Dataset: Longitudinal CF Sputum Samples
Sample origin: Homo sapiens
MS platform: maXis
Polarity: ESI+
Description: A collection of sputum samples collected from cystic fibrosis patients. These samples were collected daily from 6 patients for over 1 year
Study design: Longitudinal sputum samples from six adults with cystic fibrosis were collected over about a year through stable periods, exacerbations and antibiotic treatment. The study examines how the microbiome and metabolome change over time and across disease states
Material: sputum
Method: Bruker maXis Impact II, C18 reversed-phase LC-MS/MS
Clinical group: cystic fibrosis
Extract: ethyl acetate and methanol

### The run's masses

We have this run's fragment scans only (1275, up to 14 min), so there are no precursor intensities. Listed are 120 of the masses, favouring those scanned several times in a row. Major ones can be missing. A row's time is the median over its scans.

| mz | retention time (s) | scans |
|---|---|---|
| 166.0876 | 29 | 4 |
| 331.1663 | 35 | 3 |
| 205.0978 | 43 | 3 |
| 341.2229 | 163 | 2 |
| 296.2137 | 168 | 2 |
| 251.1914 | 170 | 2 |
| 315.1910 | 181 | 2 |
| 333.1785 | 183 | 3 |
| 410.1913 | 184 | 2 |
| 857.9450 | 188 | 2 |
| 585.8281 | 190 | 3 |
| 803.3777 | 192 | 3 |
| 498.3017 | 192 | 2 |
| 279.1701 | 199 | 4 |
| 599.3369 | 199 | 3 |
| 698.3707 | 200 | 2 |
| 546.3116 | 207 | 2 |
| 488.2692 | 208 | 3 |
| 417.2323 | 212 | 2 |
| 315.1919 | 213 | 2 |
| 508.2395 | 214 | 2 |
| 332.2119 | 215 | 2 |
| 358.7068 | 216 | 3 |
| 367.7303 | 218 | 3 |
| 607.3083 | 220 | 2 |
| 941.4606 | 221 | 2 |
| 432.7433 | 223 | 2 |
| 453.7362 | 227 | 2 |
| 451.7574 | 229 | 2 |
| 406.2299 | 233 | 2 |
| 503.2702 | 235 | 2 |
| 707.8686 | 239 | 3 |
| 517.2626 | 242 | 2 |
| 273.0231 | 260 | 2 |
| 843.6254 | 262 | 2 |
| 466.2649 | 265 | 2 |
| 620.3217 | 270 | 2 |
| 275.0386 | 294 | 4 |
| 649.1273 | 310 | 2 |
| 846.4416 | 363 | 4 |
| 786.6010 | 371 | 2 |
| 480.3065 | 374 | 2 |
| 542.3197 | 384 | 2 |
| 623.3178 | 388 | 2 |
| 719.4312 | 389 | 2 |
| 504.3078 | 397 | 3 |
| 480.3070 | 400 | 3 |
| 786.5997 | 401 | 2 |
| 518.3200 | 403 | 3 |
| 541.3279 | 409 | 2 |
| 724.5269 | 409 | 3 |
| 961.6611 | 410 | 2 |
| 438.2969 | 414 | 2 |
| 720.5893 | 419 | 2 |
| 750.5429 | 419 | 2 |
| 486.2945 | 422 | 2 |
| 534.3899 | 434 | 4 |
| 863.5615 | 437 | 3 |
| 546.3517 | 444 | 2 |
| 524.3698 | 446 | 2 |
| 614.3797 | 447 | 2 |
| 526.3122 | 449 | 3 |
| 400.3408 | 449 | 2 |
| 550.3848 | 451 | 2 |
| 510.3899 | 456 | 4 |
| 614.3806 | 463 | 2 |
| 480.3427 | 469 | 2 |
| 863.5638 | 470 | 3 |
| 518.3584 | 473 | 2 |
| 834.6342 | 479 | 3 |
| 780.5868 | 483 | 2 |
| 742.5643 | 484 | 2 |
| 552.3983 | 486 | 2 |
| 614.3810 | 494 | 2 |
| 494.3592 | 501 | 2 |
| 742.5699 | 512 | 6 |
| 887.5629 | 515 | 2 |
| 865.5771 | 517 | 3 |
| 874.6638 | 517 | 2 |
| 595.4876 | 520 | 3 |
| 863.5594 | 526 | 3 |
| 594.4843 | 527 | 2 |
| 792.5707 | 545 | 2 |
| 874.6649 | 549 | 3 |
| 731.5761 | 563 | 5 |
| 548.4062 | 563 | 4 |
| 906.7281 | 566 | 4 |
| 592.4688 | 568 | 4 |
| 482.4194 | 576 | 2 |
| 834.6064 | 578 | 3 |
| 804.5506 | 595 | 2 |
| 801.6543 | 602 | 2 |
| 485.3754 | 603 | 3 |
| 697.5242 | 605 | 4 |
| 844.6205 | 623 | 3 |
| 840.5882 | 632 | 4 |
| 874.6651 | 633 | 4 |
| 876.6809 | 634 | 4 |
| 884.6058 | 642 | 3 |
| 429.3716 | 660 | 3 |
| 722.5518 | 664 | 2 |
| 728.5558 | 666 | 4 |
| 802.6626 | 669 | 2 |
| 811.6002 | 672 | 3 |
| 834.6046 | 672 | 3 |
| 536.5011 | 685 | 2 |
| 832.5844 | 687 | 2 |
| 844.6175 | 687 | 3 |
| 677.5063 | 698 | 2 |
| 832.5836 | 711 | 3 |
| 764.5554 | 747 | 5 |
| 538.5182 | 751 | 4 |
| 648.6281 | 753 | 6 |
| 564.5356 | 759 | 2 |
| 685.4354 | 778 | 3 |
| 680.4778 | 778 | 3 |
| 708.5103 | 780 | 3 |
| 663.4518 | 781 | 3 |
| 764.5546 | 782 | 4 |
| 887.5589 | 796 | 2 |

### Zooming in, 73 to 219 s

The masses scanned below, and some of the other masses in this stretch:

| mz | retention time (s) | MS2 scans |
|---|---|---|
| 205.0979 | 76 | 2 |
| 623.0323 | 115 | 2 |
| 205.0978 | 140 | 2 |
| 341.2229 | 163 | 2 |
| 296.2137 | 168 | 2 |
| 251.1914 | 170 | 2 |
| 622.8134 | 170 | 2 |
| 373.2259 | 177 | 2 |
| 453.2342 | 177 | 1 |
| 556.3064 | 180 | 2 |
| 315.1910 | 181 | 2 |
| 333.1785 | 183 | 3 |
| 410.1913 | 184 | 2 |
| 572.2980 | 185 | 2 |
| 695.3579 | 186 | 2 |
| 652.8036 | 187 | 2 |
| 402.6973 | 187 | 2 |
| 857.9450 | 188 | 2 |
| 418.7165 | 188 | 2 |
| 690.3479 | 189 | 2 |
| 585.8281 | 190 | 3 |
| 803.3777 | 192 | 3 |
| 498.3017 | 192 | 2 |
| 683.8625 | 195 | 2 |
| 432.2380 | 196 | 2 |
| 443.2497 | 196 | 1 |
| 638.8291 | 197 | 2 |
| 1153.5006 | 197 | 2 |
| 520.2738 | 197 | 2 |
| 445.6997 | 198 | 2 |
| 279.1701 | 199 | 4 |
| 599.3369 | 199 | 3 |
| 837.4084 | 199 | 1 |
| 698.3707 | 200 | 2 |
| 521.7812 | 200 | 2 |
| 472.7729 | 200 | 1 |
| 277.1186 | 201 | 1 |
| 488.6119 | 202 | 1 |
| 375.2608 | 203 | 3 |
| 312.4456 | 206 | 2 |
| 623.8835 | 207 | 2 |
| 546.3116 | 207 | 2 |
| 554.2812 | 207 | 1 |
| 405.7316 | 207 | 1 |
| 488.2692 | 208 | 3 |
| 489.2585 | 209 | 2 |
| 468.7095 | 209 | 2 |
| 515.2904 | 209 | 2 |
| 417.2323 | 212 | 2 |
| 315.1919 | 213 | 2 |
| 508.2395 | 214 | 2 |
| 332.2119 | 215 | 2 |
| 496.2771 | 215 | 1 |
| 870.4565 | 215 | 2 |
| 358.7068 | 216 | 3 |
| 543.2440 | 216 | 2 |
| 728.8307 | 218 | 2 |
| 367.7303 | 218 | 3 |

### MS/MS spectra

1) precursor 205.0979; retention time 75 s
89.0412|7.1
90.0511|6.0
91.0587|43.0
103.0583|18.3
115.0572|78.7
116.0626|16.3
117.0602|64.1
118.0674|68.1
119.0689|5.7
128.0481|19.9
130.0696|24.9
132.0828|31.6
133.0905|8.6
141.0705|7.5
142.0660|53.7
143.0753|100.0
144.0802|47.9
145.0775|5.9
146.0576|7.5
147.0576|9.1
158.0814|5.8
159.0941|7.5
Likely formula C11H12N2O2 ([M+H]+, ion C11H13N2O2+). Much of the strong signal is not assigned to this ion.

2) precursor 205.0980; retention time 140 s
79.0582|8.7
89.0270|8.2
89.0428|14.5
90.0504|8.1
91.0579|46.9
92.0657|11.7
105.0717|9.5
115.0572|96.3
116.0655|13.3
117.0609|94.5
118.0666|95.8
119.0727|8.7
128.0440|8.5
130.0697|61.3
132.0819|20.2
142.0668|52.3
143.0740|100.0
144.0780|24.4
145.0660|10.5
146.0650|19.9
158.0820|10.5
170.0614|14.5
Ion formula probably C11H13N2O2+. This scan alone may not settle the call. Much of the strong signal is not assigned to this ion.

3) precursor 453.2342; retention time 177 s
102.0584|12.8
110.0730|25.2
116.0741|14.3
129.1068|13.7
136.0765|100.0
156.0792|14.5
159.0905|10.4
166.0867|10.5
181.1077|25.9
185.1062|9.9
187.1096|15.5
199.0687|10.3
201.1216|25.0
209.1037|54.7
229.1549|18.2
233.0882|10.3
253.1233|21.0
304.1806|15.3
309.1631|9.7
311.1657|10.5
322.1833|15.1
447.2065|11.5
Tentatively CC(C)CC(NC(=O)C(N)CO)C(=O)NC(Cc1ccc(O)cc1)C(=O)NC(C)C(=O)O or a related isomer (C21H32N4O7, [M+H]+). This scan alone may not settle the call.
Assigned peaks: 304.1806: C20H22N3+; 233.0882: C7H13N4O5+; 229.1549: C11H21N2O3+; 187.1096: C8H15N2O3+; 166.0867: C9H12NO2+; 136.0765: C8H10NO+
Structure candidates for C21H32N4O7 [M+H]+, most likely first: CC(C)CC(NC(=O)C(N)CO)C(=O)NC(Cc1ccc(O)cc1)C(=O)NC(C)C(=O)O 0.12; CCC(C)C(NC(=O)C(N)CO)C(=O)NC(Cc1ccc(O)cc1)C(=O)NC(C)C(=O)O (in silico) 0.03; other 0.85

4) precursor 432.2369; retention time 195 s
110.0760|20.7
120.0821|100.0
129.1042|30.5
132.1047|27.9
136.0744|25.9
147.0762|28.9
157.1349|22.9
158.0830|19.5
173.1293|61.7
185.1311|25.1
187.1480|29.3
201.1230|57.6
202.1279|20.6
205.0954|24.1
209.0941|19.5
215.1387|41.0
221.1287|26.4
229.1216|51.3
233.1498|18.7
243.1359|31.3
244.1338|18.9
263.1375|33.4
Low-mass fragments fit 157.1349 C8H17N2O+, 147.0762 C5H11N2O3+, 120.0821 C8H10N+. Possible markers: 120.0821 (phenylalanine immonium).

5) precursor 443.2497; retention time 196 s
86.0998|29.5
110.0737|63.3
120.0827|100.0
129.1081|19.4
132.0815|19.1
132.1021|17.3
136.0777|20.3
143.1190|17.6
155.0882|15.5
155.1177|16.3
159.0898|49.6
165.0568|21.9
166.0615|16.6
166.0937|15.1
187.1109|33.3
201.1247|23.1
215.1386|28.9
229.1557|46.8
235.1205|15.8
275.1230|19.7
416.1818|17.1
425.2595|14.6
Low-mass fragments fit 143.1190 C7H15N2O+, 132.0815 C9H10N+.

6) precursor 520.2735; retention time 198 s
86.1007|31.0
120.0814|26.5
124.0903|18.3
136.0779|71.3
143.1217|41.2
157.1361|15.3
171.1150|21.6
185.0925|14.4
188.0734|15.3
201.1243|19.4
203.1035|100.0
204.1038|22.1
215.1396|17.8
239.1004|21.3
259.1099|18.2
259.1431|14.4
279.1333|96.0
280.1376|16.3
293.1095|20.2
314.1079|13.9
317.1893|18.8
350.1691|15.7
Ion formula probably C25H38N5O7+. This scan alone may not settle the call.
Assigned peaks: 350.1691: C12H24N5O7+; 314.1079: C11H16N5O6+; 293.1095: C9H17N4O7+; 259.1099: C14H15N2O3+; 215.1396: C10H19N2O3+; 204.1038: C12H14NO2+; 203.1035: C8H15N2O4+; 201.1243: C9H17N2O3+; 185.0925: C8H13N2O3+; 120.0814: C8H10N+

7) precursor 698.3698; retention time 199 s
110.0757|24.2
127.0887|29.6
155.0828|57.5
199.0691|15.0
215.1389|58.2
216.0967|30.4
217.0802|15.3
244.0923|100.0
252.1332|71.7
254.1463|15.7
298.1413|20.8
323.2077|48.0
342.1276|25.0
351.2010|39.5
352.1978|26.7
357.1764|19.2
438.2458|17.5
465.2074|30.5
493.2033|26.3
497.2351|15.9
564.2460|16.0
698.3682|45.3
Ion formula probably C31H52N7O11+. This scan alone may not settle the call.
Assigned peaks: 698.3682: C31H52N7O11+ precursor; 497.2351: C21H33N6O8+; 493.2033: C21H29N6O8+; 254.1463: C7H20N5O5+; 217.0802: C6H11N5O4+•; 216.0967: C6H12N6O3+•; 215.1389: C10H19N2O3+; 155.0828: C7H11N2O2+

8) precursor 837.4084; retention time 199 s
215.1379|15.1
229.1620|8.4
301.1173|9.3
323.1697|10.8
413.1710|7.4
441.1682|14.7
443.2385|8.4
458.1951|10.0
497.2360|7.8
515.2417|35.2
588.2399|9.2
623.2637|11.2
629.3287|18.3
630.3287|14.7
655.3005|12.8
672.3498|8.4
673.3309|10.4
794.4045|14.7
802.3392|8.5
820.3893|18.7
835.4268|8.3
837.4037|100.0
Mass differences fit NH3 to 820.3893, HNCO to 794.4045.

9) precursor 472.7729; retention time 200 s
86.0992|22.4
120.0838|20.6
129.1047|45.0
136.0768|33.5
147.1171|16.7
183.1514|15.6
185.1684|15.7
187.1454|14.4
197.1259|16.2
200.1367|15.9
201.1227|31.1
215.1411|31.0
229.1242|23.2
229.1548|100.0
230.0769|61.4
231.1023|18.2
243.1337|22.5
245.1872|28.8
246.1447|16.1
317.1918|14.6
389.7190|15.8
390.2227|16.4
Low-mass fragments fit 147.1171 C11H15+, 136.0768 C8H10NO+. Possible markers: 136.0768 (tyrosine immonium).

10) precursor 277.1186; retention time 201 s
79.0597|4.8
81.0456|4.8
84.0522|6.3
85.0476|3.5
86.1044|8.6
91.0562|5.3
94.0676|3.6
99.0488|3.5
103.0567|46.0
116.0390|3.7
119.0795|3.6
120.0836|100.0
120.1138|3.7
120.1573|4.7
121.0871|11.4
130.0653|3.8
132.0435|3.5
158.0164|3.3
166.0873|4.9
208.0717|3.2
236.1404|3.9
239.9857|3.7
Likely formula C14H16N2O4 ([M+H]+, ion C14H17N2O4+). Much of the strong signal is not assigned to this ion.

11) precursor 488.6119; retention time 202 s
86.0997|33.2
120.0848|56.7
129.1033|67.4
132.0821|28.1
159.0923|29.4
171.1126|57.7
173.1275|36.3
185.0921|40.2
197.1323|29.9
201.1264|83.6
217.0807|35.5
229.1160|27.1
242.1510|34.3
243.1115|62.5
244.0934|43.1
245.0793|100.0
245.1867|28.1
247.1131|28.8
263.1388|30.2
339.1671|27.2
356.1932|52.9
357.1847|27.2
Low-mass fragments fit 132.0821 C9H10N+, 129.1033 C6H13N2O+.

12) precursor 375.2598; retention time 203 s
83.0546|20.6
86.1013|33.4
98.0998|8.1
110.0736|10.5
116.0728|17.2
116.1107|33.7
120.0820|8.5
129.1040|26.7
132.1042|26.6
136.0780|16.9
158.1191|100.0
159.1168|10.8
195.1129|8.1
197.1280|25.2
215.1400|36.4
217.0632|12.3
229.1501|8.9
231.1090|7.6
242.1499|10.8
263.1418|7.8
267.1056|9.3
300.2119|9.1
Low-mass fragments fit 159.1168 C12H15+, 158.1191 C8H16NO2+, 120.0820 C8H10N+.

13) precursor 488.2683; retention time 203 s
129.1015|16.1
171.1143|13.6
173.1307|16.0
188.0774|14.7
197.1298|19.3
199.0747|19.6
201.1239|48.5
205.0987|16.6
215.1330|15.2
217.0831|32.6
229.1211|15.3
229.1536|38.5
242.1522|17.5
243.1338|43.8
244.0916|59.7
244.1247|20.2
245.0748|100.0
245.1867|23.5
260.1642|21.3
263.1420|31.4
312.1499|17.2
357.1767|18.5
Likely formula C21H37N5O8 ([M+H]+, ion C21H38N5O8+).
Assigned peaks: 357.1767: C15H25N4O6+; 312.1499: C9H22N5O7+; 260.1642: C16H22NO2+; 245.1867: C12H25N2O3+; 245.0748: C4H13N4O8+; 244.1247: C5H18N5O6+; 243.1338: C11H19N2O4+; 229.1211: C13H15N3O+•; 217.0831: C8H13N2O5+; 205.0987: C11H13N2O2+; 201.1239: C9H17N2O3+; 197.1298: C10H17N2O2+; 188.0774: C5H10N5O3+; 171.1143: C8H15N2O2+

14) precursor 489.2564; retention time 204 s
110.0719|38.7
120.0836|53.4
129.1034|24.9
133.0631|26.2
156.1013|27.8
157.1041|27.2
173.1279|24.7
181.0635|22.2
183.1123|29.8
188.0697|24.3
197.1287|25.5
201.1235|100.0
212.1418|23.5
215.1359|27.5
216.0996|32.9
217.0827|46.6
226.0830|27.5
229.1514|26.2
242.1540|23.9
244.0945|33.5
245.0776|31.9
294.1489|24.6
Low-mass fragments fit 129.1034 C6H13N2O+.

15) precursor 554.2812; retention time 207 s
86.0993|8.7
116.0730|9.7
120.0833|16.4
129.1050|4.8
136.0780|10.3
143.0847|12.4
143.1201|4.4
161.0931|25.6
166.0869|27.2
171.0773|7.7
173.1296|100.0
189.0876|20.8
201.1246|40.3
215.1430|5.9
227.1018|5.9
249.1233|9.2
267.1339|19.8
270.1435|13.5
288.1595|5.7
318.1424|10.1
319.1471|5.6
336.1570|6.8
Likely formula C25H39N5O9 ([M+H]+, ion C25H40N5O9+).
Assigned peaks: 336.1570: C16H22N3O5+; 319.1471: C8H23N4O9+; 318.1424: C11H20N5O6+; 288.1595: C17H22NO3+; 267.1339: C13H19N2O4+; 249.1233: C13H17N2O3+; 215.1430: C15H19O+; 201.1246: C9H17N2O3+; 189.0876: C7H13N2O4+; 173.1296: C8H17N2O2+; 171.0773: C7H11N2O3+; 166.0869: C9H12NO2+; 161.0931: C6H13N2O3+; 143.0847: C11H11+
Structure candidates for C25H39N5O9 [M+H]+, most likely first: CC(C)CC(NC(=O)C(N)CO)C(=O)NC(CO)C(=O)NC(C(=O)NC(Cc1ccccc1)C(=O)O)C(C)O (in silico) 0.07; CCC(C)C(NC(=O)C(N)CO)C(=O)NC(CO)C(=O)NC(C(=O)NC(Cc1ccccc1)C(=O)O)C(C)O (in silico) 0.04; other 0.89

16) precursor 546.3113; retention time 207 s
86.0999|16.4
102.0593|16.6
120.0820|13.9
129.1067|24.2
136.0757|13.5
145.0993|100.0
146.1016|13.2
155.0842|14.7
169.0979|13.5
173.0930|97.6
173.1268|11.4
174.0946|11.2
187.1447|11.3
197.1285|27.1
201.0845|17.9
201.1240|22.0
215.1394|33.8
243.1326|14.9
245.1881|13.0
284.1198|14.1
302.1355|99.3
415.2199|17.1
Ion formula probably C24H44N5O9+.
Assigned peaks: 415.2199: C18H31N4O7+; 302.1355: C12H20N3O6+; 245.1881: C12H25N2O3+; 243.1326: C9H17N5O3+•; 215.1394: C10H19N2O3+; 201.1240: C9H17N2O3+; 197.1285: C10H17N2O2+; 187.1447: C9H19N2O2+; 173.0930: C7H13N2O3+; 169.0979: C8H13N2O2+; 136.0757: C8H10NO+; 120.0820: C8H10N+

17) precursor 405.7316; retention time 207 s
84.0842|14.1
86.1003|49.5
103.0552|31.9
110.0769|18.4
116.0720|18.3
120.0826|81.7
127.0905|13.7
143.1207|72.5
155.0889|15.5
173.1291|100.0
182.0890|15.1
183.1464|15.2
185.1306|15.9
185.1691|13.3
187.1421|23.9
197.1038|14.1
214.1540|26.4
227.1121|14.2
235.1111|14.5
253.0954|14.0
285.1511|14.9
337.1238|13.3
Low-mass fragments fit 116.0720 C5H10NO2+, 103.0552 C8H7+.

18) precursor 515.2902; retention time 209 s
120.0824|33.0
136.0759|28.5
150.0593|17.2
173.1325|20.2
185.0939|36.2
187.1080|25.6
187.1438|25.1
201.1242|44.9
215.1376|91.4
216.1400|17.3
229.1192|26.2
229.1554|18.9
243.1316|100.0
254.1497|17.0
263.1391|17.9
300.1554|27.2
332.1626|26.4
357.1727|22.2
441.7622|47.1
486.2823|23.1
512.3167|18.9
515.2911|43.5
Low-mass fragments fit 173.1325 C13H17+.

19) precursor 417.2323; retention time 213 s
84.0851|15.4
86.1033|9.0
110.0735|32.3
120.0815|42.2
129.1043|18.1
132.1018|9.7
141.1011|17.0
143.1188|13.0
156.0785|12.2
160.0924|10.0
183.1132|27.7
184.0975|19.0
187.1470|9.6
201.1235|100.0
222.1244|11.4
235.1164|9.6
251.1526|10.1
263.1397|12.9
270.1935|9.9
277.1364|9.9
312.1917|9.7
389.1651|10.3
Low-mass fragments fit 143.1188 C7H15N2O+, 120.0815 C8H10N+. Possible markers: 120.0815 (phenylalanine immonium).

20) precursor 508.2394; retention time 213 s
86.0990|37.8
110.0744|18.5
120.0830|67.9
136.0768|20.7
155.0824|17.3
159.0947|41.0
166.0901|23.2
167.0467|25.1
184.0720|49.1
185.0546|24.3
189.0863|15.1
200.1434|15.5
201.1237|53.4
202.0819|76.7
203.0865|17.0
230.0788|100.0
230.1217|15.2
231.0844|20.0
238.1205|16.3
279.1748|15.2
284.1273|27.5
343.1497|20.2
Low-mass fragments fit 136.0768 C8H10NO+. Possible markers: 136.0768 (tyrosine immonium).

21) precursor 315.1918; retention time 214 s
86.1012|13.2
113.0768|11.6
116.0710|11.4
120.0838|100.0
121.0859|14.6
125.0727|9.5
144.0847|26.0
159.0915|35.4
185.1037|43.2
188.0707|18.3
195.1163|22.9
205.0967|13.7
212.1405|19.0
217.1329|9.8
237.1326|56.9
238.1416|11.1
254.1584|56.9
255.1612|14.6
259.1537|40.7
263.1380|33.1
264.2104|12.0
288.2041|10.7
Low-mass fragments fit 116.0710 C5H10NO2+.

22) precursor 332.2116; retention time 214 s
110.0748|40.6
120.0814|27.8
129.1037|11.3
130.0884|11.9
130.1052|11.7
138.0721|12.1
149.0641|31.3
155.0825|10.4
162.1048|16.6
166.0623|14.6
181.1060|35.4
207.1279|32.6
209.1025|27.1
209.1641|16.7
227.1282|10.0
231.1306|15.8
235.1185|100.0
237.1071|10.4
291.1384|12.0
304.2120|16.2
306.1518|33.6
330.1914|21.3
Low-mass fragments fit 129.1037 C6H13N2O+, 120.0814 C8H10N+. Possible markers: 120.0814 (phenylalanine immonium).

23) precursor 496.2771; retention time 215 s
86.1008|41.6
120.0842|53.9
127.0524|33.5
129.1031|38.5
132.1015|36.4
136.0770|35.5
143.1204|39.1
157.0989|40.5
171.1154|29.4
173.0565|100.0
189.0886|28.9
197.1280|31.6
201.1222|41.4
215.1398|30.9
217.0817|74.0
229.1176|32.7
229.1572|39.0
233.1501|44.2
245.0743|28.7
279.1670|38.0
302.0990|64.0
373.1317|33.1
Low-mass fragments fit 136.0770 C8H10NO+, 129.1031 C6H13N2O+. Possible markers: 136.0770 (tyrosine immonium).

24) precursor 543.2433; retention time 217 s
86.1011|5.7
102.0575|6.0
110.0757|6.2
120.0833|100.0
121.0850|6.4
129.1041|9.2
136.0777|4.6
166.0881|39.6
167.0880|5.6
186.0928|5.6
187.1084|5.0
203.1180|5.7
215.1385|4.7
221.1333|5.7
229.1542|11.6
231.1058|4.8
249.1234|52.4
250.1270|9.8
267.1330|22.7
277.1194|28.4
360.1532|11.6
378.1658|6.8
Likely formula C27H34N4O8 ([M+H]+, ion C27H35N4O8+). Much of the strong signal is not assigned to this ion.

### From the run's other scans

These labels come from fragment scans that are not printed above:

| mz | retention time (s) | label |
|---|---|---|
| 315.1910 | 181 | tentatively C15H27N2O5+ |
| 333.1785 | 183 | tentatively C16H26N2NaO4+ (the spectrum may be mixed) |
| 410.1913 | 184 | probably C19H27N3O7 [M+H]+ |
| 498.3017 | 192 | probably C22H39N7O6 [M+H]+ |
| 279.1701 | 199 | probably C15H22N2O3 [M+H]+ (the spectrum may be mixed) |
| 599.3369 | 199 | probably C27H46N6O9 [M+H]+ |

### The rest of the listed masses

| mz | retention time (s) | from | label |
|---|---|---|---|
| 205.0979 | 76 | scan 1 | probably C11H12N2O2 [M+H]+ (the spectrum may be mixed) |
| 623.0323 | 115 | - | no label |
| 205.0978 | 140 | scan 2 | tentatively C11H13N2O2+ (the spectrum may be mixed) |
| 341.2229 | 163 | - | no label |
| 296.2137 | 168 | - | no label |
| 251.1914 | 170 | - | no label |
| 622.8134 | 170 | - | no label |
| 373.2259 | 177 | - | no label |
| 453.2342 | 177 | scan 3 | tentatively CC(C)CC(NC(=O)C(N)CO)C(=O)NC(Cc1ccc(O)cc1)C(=O)NC(C)C(=O)O or an isomer, C21H32N4O7 [M+H]+ |
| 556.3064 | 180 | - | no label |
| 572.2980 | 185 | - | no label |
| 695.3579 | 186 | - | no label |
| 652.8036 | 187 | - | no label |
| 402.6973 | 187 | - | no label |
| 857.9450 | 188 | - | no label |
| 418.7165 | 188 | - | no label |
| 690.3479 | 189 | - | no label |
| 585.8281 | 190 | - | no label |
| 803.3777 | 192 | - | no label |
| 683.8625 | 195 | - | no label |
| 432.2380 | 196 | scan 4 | no label |
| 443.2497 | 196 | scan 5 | no label |
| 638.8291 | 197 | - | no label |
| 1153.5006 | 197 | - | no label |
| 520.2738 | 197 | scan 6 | tentatively C25H38N5O7+ |
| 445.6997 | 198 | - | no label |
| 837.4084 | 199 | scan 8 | no label |
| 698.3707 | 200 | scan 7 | tentatively C31H52N7O11+ |
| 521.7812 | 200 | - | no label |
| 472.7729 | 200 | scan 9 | no label |
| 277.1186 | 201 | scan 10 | probably C14H16N2O4 [M+H]+ (the spectrum may be mixed) |
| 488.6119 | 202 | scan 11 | no label |
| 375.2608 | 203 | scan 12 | no label |
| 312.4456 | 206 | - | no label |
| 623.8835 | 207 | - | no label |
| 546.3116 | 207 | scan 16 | tentatively C24H44N5O9+ |
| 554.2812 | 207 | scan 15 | probably C25H39N5O9 [M+H]+ |
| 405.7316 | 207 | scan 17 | no label |
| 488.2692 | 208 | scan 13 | probably C21H37N5O8 [M+H]+ |
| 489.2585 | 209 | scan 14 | no label |
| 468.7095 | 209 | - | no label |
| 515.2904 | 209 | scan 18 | no label |
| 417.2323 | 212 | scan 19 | no label |
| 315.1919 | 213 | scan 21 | no label |
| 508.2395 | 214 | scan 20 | no label |
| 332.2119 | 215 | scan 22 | no label |
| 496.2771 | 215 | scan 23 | no label |
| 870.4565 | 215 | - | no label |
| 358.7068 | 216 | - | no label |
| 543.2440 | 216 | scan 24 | probably C27H34N4O8 [M+H]+ (the spectrum may be mixed) |
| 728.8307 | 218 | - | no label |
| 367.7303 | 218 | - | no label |